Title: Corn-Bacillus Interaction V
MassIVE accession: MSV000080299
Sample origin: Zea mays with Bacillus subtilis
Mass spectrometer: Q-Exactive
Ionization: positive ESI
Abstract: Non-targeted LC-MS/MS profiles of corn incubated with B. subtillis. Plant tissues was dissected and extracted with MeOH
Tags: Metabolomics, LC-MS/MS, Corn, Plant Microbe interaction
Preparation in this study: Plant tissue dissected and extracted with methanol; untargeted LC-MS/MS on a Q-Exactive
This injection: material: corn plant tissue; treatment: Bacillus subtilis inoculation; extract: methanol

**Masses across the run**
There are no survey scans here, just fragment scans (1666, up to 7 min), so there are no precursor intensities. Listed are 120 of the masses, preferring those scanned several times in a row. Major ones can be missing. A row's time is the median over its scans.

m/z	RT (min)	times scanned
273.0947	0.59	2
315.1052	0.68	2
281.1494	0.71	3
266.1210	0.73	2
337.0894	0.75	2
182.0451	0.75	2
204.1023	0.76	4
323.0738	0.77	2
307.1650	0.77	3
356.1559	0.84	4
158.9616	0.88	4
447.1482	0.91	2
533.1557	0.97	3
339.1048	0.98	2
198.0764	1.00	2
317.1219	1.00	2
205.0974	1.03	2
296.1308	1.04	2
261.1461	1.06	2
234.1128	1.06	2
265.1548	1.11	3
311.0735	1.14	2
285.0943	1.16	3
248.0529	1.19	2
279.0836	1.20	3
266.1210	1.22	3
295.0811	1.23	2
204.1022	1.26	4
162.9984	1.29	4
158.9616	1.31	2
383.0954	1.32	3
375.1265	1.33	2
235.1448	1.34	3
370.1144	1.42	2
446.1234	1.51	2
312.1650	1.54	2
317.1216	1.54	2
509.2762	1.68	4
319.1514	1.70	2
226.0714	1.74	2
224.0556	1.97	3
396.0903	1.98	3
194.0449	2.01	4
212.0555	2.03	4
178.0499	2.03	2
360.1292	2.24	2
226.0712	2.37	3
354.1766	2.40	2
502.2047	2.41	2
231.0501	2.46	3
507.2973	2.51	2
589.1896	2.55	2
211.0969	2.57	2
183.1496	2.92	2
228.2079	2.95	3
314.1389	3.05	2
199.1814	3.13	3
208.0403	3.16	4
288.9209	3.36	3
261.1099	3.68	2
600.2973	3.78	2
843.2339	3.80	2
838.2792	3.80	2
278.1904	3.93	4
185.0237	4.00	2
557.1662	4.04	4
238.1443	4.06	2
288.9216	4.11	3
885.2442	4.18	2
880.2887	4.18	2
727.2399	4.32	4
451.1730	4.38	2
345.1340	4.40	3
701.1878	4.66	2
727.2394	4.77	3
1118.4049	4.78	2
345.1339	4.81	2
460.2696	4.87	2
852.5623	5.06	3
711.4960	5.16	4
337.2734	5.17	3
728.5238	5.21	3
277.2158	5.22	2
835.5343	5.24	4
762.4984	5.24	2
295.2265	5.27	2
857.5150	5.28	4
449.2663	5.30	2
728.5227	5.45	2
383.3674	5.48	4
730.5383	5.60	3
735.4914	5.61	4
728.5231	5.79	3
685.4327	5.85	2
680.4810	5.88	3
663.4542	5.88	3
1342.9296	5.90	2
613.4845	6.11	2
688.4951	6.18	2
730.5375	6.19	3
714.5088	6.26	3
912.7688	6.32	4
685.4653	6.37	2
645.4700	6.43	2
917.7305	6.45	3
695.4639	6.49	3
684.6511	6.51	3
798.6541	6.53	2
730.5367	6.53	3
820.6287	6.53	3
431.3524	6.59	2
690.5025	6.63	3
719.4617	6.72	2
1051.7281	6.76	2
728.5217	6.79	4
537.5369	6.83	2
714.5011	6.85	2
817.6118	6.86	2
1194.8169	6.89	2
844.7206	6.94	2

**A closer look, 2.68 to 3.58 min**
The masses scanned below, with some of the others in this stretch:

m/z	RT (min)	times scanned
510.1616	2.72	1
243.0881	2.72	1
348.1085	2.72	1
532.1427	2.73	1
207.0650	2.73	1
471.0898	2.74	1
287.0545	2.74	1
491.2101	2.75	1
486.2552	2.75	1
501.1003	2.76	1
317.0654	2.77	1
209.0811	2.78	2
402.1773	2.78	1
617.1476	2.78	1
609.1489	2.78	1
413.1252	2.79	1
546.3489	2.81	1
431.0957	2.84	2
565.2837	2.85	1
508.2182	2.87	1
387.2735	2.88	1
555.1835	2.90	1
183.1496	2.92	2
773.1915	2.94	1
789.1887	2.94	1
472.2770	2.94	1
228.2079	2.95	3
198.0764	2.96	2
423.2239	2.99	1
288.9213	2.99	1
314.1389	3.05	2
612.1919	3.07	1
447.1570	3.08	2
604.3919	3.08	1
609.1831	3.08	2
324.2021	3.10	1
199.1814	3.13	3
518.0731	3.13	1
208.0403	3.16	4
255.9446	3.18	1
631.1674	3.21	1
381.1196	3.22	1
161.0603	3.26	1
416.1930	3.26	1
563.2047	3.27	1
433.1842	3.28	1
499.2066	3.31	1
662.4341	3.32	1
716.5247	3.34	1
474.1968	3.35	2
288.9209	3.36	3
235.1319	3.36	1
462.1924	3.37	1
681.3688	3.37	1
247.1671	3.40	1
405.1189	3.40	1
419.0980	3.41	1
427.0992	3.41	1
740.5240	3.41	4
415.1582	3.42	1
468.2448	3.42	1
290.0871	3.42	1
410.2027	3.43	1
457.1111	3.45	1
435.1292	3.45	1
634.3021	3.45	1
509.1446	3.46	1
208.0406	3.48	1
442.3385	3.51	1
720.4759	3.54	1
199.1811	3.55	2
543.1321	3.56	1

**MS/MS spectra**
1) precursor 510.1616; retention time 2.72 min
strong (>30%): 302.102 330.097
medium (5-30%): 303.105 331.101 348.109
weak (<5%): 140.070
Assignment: C23H28NO12+; most likely C23H27NO12 as [M+H]+. No structure assigned. Estimated probability 0.71.
Peak formulas, by exact mass:
- m/z 140.070 C7H10NO2+
- m/z 302.102 C16H16NO5+
- m/z 330.097 C17H16NO6+
- m/z 348.109 C17H18NO7+

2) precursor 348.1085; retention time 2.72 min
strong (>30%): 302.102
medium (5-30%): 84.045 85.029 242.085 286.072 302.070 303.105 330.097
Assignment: Ion formula C17H18NO7+; adduct and structure open. This scan alone may not settle the call. Estimated probability 0.96.
Peak formulas, by exact mass:
- m/z 84.045 C4H6NO+
- m/z 85.029 C4H5O2+
- m/z 286.072 C15H12NO5+ loss of C2H6O2
- m/z 302.102 C16H16NO5+ loss of CH2O2
- m/z 330.097 C17H16NO6+ loss of H2O

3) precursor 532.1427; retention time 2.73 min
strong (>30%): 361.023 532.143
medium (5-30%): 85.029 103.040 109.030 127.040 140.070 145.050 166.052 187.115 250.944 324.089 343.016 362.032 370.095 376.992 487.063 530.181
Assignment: Elutes with scan 1, and the two masses fit one molecule, C23H27NO12, as [M+H]+ there and [M+Na]+ here. The ion is then C23H27NNaO12+.

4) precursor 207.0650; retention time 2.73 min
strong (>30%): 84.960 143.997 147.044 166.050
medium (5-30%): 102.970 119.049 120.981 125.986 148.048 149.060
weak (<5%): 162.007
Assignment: Likely calcium adduct ion: CaC5H15N2O4+. Estimated probability 0.87.

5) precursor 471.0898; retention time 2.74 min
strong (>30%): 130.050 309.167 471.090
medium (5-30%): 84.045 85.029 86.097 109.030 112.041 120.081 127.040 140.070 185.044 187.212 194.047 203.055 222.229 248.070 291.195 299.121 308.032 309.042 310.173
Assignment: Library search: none. No formula scored well. Low-mass fragments fit 130.050 C5H8NO3+, 120.081 C8H10N+, 86.097 C5H12N+, 85.029 C4H5O2+, 84.045 C4H6NO+. Possible markers: 120.081 (phenylalanine immonium), 86.097 (leucine or isoleucine immonium).

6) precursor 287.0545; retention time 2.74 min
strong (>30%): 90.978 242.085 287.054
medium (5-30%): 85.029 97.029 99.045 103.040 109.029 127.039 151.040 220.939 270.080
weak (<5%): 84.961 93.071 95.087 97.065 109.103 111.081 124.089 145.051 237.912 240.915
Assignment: Tentative composition C15H11O6+. This scan alone may not settle the call.

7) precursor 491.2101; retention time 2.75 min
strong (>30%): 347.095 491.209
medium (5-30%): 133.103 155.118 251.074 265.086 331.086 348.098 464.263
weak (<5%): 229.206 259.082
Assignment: [M+Na]+ of C20H36O12; a weak lead is Nonioside C, CCCCCCCC(=O)OC1OC(COC2OC(CO)C(O)C(O)C2O)C(O)C(O)C1O or something close to it. Estimated probability 0.53.
Peak formulas, by exact mass:
- m/z 251.074 C7H16NaO8+
- m/z 259.082 C11H15O7+
- m/z 265.086 C17H13O3+
- m/z 331.086 C10H19O12+
- m/z 347.095 C12H20NaO10+
- m/z 491.209 C20H36NaO12+ (precursor)

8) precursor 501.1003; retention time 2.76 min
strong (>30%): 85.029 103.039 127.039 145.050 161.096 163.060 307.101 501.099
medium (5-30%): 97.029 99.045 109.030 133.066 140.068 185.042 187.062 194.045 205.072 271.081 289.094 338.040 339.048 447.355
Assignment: Tentative composition C22H22NaO12+. Estimated probability 0.57.
Peak formulas, by exact mass:
- m/z 85.029 C4H5O2+
- m/z 97.029 C5H5O2+
- m/z 103.039 C4H7O3+
- m/z 127.039 C6H7O3+
- m/z 145.050 C6H9O4+
- m/z 161.096 C11H13O+
- m/z 163.060 C6H11O5+
- m/z 185.042 C6H10NaO5+
- m/z 205.072 C8H13O6+
- m/z 271.081 C12H15O7+
- m/z 338.040 C16H11NaO7+•
- m/z 339.048 C16H12NaO7+
- m/z 501.099 C22H22NaO12+ (precursor)

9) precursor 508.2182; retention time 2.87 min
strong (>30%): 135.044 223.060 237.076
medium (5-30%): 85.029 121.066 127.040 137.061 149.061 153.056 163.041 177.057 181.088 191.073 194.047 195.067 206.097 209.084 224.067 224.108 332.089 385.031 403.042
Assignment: Tentative composition C25H34NO10+. This scan alone may not settle the call. Estimated probability 0.79.
Peak formulas, by exact mass:
- m/z 85.029 C4H5O2+
- m/z 135.044 C8H7O2+
- m/z 177.057 C13H7N+•
- m/z 191.073 C14H9N+•
- m/z 206.097 C15H12N+
- m/z 209.084 C14H11NO+•
- m/z 223.060 C11H11O5+
- m/z 224.067 C11H12O5+•
- m/z 224.108 C15H14NO+
- m/z 237.076 C12H13O5+
- m/z 332.089 C17H16O7+•

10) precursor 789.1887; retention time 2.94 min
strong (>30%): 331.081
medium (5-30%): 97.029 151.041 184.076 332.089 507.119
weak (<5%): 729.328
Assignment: C36H37O20+; most likely C36H36O20 as [M+H]+. No structure assigned. Estimated probability 0.75.
Peak formulas, by exact mass:
- m/z 97.029 C5H5O2+
- m/z 331.081 C17H15O7+
- m/z 332.089 C17H16O7+•
- m/z 507.119 C16H27O18+

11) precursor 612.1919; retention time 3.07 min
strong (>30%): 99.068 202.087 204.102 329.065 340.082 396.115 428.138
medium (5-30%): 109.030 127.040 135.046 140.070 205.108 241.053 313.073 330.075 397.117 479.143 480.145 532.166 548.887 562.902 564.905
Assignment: Tentative composition C27H34NO15+. Estimated probability 0.83.
Peak formulas, by exact mass:
- m/z 202.087 C12H12NO2+
- m/z 204.102 C12H14NO2+
- m/z 313.073 C20H11NO3+•
- m/z 329.065 C17H13O7+
- m/z 330.075 C20H12NO4+
- m/z 340.082 C18H14NO6+
- m/z 396.115 C14H22NO12+
- m/z 479.143 C22H25NO11+•
- m/z 480.145 C19H28O14+•
- m/z 532.166 C22H30NO14+ loss of C5H4O

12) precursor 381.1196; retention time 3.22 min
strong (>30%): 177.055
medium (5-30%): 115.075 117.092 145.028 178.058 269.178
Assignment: Ion formula C18H21O9+; adduct and structure open. Estimated probability 0.96.
Peak formulas, by exact mass:
- m/z 115.075 C6H11O2+
- m/z 145.028 C9H5O2+
- m/z 177.055 C10H9O3+

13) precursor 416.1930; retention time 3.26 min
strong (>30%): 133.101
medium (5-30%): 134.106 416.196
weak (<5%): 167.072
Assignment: C19H30NO9+; most likely C19H26O9 as [M+NH4]+. No structure assigned. Estimated probability 0.97.
Candidates for C19H26O9 [M+NH4]+, with the chance of each:
- CC(C)c1ccc(COC2OC(COC(=O)CC(=O)O)C(O)C(O)C2O)cc1 (in silico) (16%)
- other (84%)
Peak formulas, by exact mass:
- m/z 133.101 C10H13+
- m/z 416.196 C19H30NO9+ (precursor)

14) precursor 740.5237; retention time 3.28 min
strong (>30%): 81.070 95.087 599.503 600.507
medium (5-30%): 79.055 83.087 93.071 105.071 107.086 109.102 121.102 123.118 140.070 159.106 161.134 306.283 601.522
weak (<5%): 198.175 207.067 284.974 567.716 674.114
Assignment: Level 3: PE 36:4 | C41H74NO8P | [M+H]+.
Peak formulas, by exact mass:
- m/z 79.055 C6H7+
- m/z 81.070 C6H9+
- m/z 83.087 C6H11+
- m/z 93.071 C7H9+
- m/z 95.087 C7H11+
- m/z 107.086 C8H11+
- m/z 109.102 C8H13+
- m/z 121.102 C9H13+
- m/z 123.118 C9H15+
- m/z 140.070 C7H10NO2+
- m/z 599.503 C39H67O4+
- m/z 601.522 C39H69O4+

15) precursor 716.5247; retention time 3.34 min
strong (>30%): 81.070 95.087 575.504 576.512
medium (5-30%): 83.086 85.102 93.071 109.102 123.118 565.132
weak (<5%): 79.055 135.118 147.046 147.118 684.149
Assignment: Fragments are those of a phosphatidylethanolamine. Mass fits PE 34:2, C39H74NO8P, as [M+H]+. Sum composition; the individual chains are not resolved.
Peak formulas, by exact mass:
- m/z 79.055 C6H7+
- m/z 81.070 C6H9+
- m/z 83.086 C6H11+
- m/z 85.102 C6H13+
- m/z 95.087 C7H11+
- m/z 109.102 C8H13+
- m/z 123.118 C9H15+
- m/z 575.504 C37H67O4+
- m/z 576.512 C33H71NO4P+

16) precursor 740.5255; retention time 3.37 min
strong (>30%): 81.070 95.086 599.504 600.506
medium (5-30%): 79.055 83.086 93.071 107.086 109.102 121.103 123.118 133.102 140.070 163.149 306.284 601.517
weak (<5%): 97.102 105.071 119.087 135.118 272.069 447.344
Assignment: Fragments are those of a phosphatidylethanolamine. Mass fits PE 36:4, C41H74NO8P, as [M+H]+.
Peak formulas, by exact mass:
- m/z 79.055 C6H7+
- m/z 81.070 C6H9+
- m/z 83.086 C6H11+
- m/z 93.071 C7H9+
- m/z 95.086 C7H11+
- m/z 97.102 C7H13+
- m/z 105.071 C8H9+
- m/z 107.086 C8H11+
- m/z 119.087 C9H11+
- m/z 133.102 C10H13+
- m/z 135.118 C10H15+
- m/z 163.149 C12H19+
- m/z 272.069 C11H15NO5P+
- m/z 599.504 C39H67O4+
- m/z 601.517 C39H69O4+

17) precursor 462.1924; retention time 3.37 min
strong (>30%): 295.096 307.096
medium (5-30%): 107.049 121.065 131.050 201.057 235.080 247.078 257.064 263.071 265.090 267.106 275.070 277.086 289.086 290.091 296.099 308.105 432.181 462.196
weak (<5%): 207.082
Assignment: C27H28NO6+; most likely C27H27NO6 as [M+H]+. No structure assigned. Estimated probability 0.91.
Candidates for C27H27NO6 [M+H]+, with the chance of each:
- COc1cc(C=CC(=O)NCCc2ccc(O)cc2)cc2c1OC(c1ccc(O)cc1)C2CO (in silico) (15%)
- other (85%)
Peak formulas, by exact mass:
- m/z 107.049 C7H7O+
- m/z 121.065 C8H9O+
- m/z 131.050 C9H7O+
- m/z 263.071 C17H11O3+
- m/z 267.106 C20H13N+•
- m/z 275.070 C18H11O3+
- m/z 277.086 C18H13O3+
- m/z 289.086 C19H13O3+
- m/z 295.096 C18H15O4+
- m/z 307.096 C19H15O4+
- m/z 308.105 C19H16O4+•
- m/z 432.181 C26H26NO5+ loss of CH2O
- m/z 462.196 C27H28NO6+ (precursor)

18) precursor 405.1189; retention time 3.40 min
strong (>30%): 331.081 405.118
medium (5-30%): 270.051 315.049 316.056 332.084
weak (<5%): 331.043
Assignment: C20H21O9+; most likely C20H20O9 as [M+H]+. No structure assigned. Estimated probability 0.91.
Peak formulas, by exact mass:
- m/z 315.049 C16H11O7+ loss of C4H10O2
- m/z 331.081 C17H15O7+ loss of C3H6O2
- m/z 405.118 C20H21O9+ (precursor)

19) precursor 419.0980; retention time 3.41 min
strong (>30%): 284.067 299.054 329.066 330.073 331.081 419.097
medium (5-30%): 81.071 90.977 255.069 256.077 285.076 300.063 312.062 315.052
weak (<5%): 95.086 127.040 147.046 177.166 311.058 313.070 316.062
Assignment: Ion formula C20H19O10+; adduct and structure open. Estimated probability 0.95.
Peak formulas, by exact mass:
- m/z 81.071 C6H9+
- m/z 95.086 C7H11+
- m/z 284.067 C16H12O5+•
- m/z 285.076 C16H13O5+
- m/z 299.054 C16H11O6+
- m/z 300.063 C16H12O6+•
- m/z 312.062 C17H12O6+•
- m/z 313.070 C17H13O6+
- m/z 329.066 C17H13O7+ loss of C3H6O3
- m/z 330.073 C17H14O7+•
- m/z 331.081 C17H15O7+ loss of C3H4O3
- m/z 419.097 C20H19O10+ (precursor)

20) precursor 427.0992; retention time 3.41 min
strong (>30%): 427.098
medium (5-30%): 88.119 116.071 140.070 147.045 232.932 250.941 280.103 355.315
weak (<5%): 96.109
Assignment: Appears at about the same time as scan 18, and the two masses fit one molecule, C20H20O9, as [M+H]+ there and [M+Na]+ here. The ion is then C20H20NaO9+.

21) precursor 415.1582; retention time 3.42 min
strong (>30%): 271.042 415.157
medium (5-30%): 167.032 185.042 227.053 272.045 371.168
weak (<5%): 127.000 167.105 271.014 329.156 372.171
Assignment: C17H28NaO10+; most likely C17H28O10 as [M+Na]+. No structure assigned. Estimated probability 0.94.
Candidates for C17H28O10 [M+Na]+, with the chance of each:
- CCCCCCCC(=O)OC1OC(COC(=O)CC(=O)O)C(O)C(O)C1O (in silico) (19%)
- other (81%)
Peak formulas, by exact mass:
- m/z 127.000 C3H4NaO4+
- m/z 167.032 C6H8NaO4+
- m/z 167.105 C8H16NaO2+
- m/z 185.042 C6H10NaO5+
- m/z 227.053 C8H12NaO6+
- m/z 271.042 C9H12NaO8+
- m/z 371.168 C16H28NaO8+ loss of CO2
- m/z 415.157 C17H28NaO10+ (precursor)

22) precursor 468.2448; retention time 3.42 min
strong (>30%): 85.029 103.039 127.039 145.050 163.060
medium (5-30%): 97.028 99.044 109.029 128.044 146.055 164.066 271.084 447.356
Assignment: C20H38NO11+; most likely C20H34O11 as [M+NH4]+. No structure assigned. Estimated probability 0.99.
Peak formulas, by exact mass:
- m/z 85.029 C4H5O2+
- m/z 97.028 C5H5O2+
- m/z 99.044 C5H7O2+
- m/z 103.039 C4H7O3+
- m/z 109.029 C6H5O2+
- m/z 127.039 C6H7O3+
- m/z 145.050 C6H9O4+
- m/z 163.060 C6H11O5+

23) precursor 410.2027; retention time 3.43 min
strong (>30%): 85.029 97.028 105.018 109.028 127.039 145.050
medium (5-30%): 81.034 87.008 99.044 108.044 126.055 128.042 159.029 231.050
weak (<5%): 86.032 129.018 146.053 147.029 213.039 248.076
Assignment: Elutes with scan 21, and the two masses fit one molecule, C17H28O10, as [M+Na]+ there and [M+NH4]+ here. The ion is then C17H32NO10+.
Candidates for C17H28O10 [M+NH4]+, with the chance of each:
- CCCCCCCC(=O)OC1OC(COC(=O)CC(=O)O)C(O)C(O)C1O (in silico) (19%)
- other (81%)
Peak formulas, by exact mass:
- m/z 81.034 C5H5O+
- m/z 85.029 C4H5O2+
- m/z 87.008 C3H3O3+
- m/z 97.028 C5H5O2+
- m/z 99.044 C5H7O2+
- m/z 105.018 C3H5O4+
- m/z 109.028 C6H5O2+
- m/z 127.039 C6H7O3+
- m/z 129.018 C5H5O4+
- m/z 145.050 C6H9O4+
- m/z 147.029 C5H7O5+
- m/z 159.029 C6H7O5+
- m/z 213.039 C9H9O6+
- m/z 248.076 C9H14NO7+

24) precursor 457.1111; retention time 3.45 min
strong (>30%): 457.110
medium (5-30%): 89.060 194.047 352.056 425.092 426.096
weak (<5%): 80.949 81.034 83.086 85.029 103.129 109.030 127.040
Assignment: Tentative composition C21H22NaO10+.

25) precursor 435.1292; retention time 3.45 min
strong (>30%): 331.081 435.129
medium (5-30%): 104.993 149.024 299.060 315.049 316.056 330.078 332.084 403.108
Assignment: Tentative composition C21H23O10+. Estimated probability 0.66.
Peak formulas, by exact mass:
- m/z 149.024 C8H5O3+
- m/z 315.049 C16H11O7+
- m/z 331.081 C17H15O7+
- m/z 435.129 C21H23O10+ (precursor)

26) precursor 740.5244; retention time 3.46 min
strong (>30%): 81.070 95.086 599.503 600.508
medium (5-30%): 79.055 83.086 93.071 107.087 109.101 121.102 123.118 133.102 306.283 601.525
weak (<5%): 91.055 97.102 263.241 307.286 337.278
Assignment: Fragments are those of a phosphatidylethanolamine. Mass fits PE 36:4, C41H74NO8P, as [M+H]+.
Peak formulas, by exact mass:
- m/z 79.055 C6H7+
- m/z 81.070 C6H9+
- m/z 83.086 C6H11+
- m/z 91.055 C7H7+
- m/z 93.071 C7H9+
- m/z 95.086 C7H11+
- m/z 97.102 C7H13+
- m/z 109.101 C8H13+
- m/z 121.102 C9H13+
- m/z 133.102 C10H13+
- m/z 599.503 C39H67O4+

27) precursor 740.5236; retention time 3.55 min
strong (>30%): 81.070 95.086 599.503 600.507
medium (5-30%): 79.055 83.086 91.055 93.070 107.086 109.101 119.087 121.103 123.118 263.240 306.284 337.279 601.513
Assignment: PE 36:4, C41H74NO8P, [M+H]+; phosphatidylethanolamine by its class-specific fragments.
Peak formulas, by exact mass:
- m/z 79.055 C6H7+
- m/z 81.070 C6H9+
- m/z 83.086 C6H11+
- m/z 91.055 C7H7+
- m/z 93.070 C7H9+
- m/z 95.086 C7H11+
- m/z 107.086 C8H11+
- m/z 109.101 C8H13+
- m/z 599.503 C39H67O4+

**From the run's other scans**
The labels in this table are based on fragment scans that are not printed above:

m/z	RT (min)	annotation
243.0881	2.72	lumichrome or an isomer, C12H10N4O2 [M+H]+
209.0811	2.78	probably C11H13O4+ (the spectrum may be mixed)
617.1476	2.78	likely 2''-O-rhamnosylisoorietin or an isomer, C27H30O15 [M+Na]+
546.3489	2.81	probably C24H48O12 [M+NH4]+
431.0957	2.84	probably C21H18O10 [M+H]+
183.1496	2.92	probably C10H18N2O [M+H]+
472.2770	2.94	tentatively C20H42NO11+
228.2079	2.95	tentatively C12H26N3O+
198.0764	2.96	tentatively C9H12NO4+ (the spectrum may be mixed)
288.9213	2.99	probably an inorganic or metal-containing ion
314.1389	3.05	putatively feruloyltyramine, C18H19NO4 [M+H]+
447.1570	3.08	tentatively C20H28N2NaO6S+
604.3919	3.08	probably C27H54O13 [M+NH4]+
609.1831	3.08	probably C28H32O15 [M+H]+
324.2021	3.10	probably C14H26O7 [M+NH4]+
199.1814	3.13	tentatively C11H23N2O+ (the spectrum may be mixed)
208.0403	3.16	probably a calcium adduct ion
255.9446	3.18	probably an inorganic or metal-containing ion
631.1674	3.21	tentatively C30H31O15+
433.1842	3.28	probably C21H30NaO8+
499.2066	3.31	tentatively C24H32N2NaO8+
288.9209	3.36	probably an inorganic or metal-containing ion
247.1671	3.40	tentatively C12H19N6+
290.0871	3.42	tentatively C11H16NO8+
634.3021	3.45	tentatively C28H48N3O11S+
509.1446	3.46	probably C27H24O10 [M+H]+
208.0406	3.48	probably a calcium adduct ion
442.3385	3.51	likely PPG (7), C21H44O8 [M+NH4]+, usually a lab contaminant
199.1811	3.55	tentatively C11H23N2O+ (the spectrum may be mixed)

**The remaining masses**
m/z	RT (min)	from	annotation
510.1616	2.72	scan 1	probably C23H27NO12 [M+H]+
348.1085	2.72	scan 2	probably C17H18NO7+
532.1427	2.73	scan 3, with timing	probably [M+Na]+ of the molecule that gives 510.1616 (C23H27NO12)
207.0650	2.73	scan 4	probably a calcium adduct ion
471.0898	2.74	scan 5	unlabelled
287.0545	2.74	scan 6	tentatively C15H11O6+
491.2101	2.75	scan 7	tentatively Nonioside C or an isomer, C20H36O12 [M+Na]+
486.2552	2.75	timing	probably [M+NH4]+ of the molecule that gives 491.2101 (tentatively Nonioside C or an isomer)
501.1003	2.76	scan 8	tentatively C22H22NaO12+
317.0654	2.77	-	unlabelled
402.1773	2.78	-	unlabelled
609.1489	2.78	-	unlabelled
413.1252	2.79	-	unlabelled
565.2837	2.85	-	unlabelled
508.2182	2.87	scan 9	tentatively C25H34NO10+
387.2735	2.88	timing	probably [2M+Na]+ of the molecule that gives 183.1496 (C10H18N2O)
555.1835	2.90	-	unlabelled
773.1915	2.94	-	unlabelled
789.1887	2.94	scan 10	probably C36H36O20 [M+H]+
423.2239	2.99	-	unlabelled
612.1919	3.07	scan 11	tentatively C27H34NO15+
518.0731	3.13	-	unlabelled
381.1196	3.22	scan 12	C18H21O9+
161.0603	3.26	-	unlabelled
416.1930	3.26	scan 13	probably C19H26O9 [M+NH4]+
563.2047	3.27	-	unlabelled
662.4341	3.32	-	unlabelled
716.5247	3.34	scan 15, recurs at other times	PE 34:2, C39H74NO8P [M+H]+ (perhaps background, or a peak's tail)
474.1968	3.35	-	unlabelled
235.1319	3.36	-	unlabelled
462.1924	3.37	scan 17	probably C27H27NO6 [M+H]+
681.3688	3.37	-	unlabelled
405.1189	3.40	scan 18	probably C20H20O9 [M+H]+
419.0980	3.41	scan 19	C20H19O10+
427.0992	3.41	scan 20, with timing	probably [M+Na]+ of the molecule that gives 405.1189 (C20H20O9)
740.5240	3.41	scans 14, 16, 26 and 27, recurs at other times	PE 36:4, C41H74NO8P [M+H]+ (perhaps background, or a peak's tail)
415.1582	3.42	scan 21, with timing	probably [M+Na]+ of the molecule that gives 410.2027 (C17H28O10)
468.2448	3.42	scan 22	probably C20H34O11 [M+NH4]+
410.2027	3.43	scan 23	probably C17H28O10 [M+NH4]+
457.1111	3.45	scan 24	tentatively C21H22NaO10+
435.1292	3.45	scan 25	tentatively C21H23O10+
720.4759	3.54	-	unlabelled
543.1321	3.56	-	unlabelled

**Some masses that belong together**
- At 2.72 min, 2 masses probably come from one molecule, C23H27NO12: 510.1616 [M+H]+ and 532.1427 [M+Na]+.
- At 2.75 min, 2 masses probably come from one molecule, tentatively Nonioside C or an isomer (C20H36O12): 491.2101 [M+Na]+ and 486.2552 [M+NH4]+.
- At 2.92 min, 2 masses probably come from one molecule, C10H18N2O: 183.1496 [M+H]+ and 387.2735 [2M+Na]+.
- At 3.40 min, 2 masses probably come from one molecule, C20H20O9: 405.1189 [M+H]+ and 427.0992 [M+Na]+.
- At 3.43 min, 2 masses probably come from one molecule, C17H28O10: 410.2027 [M+NH4]+ and 415.1582 [M+Na]+.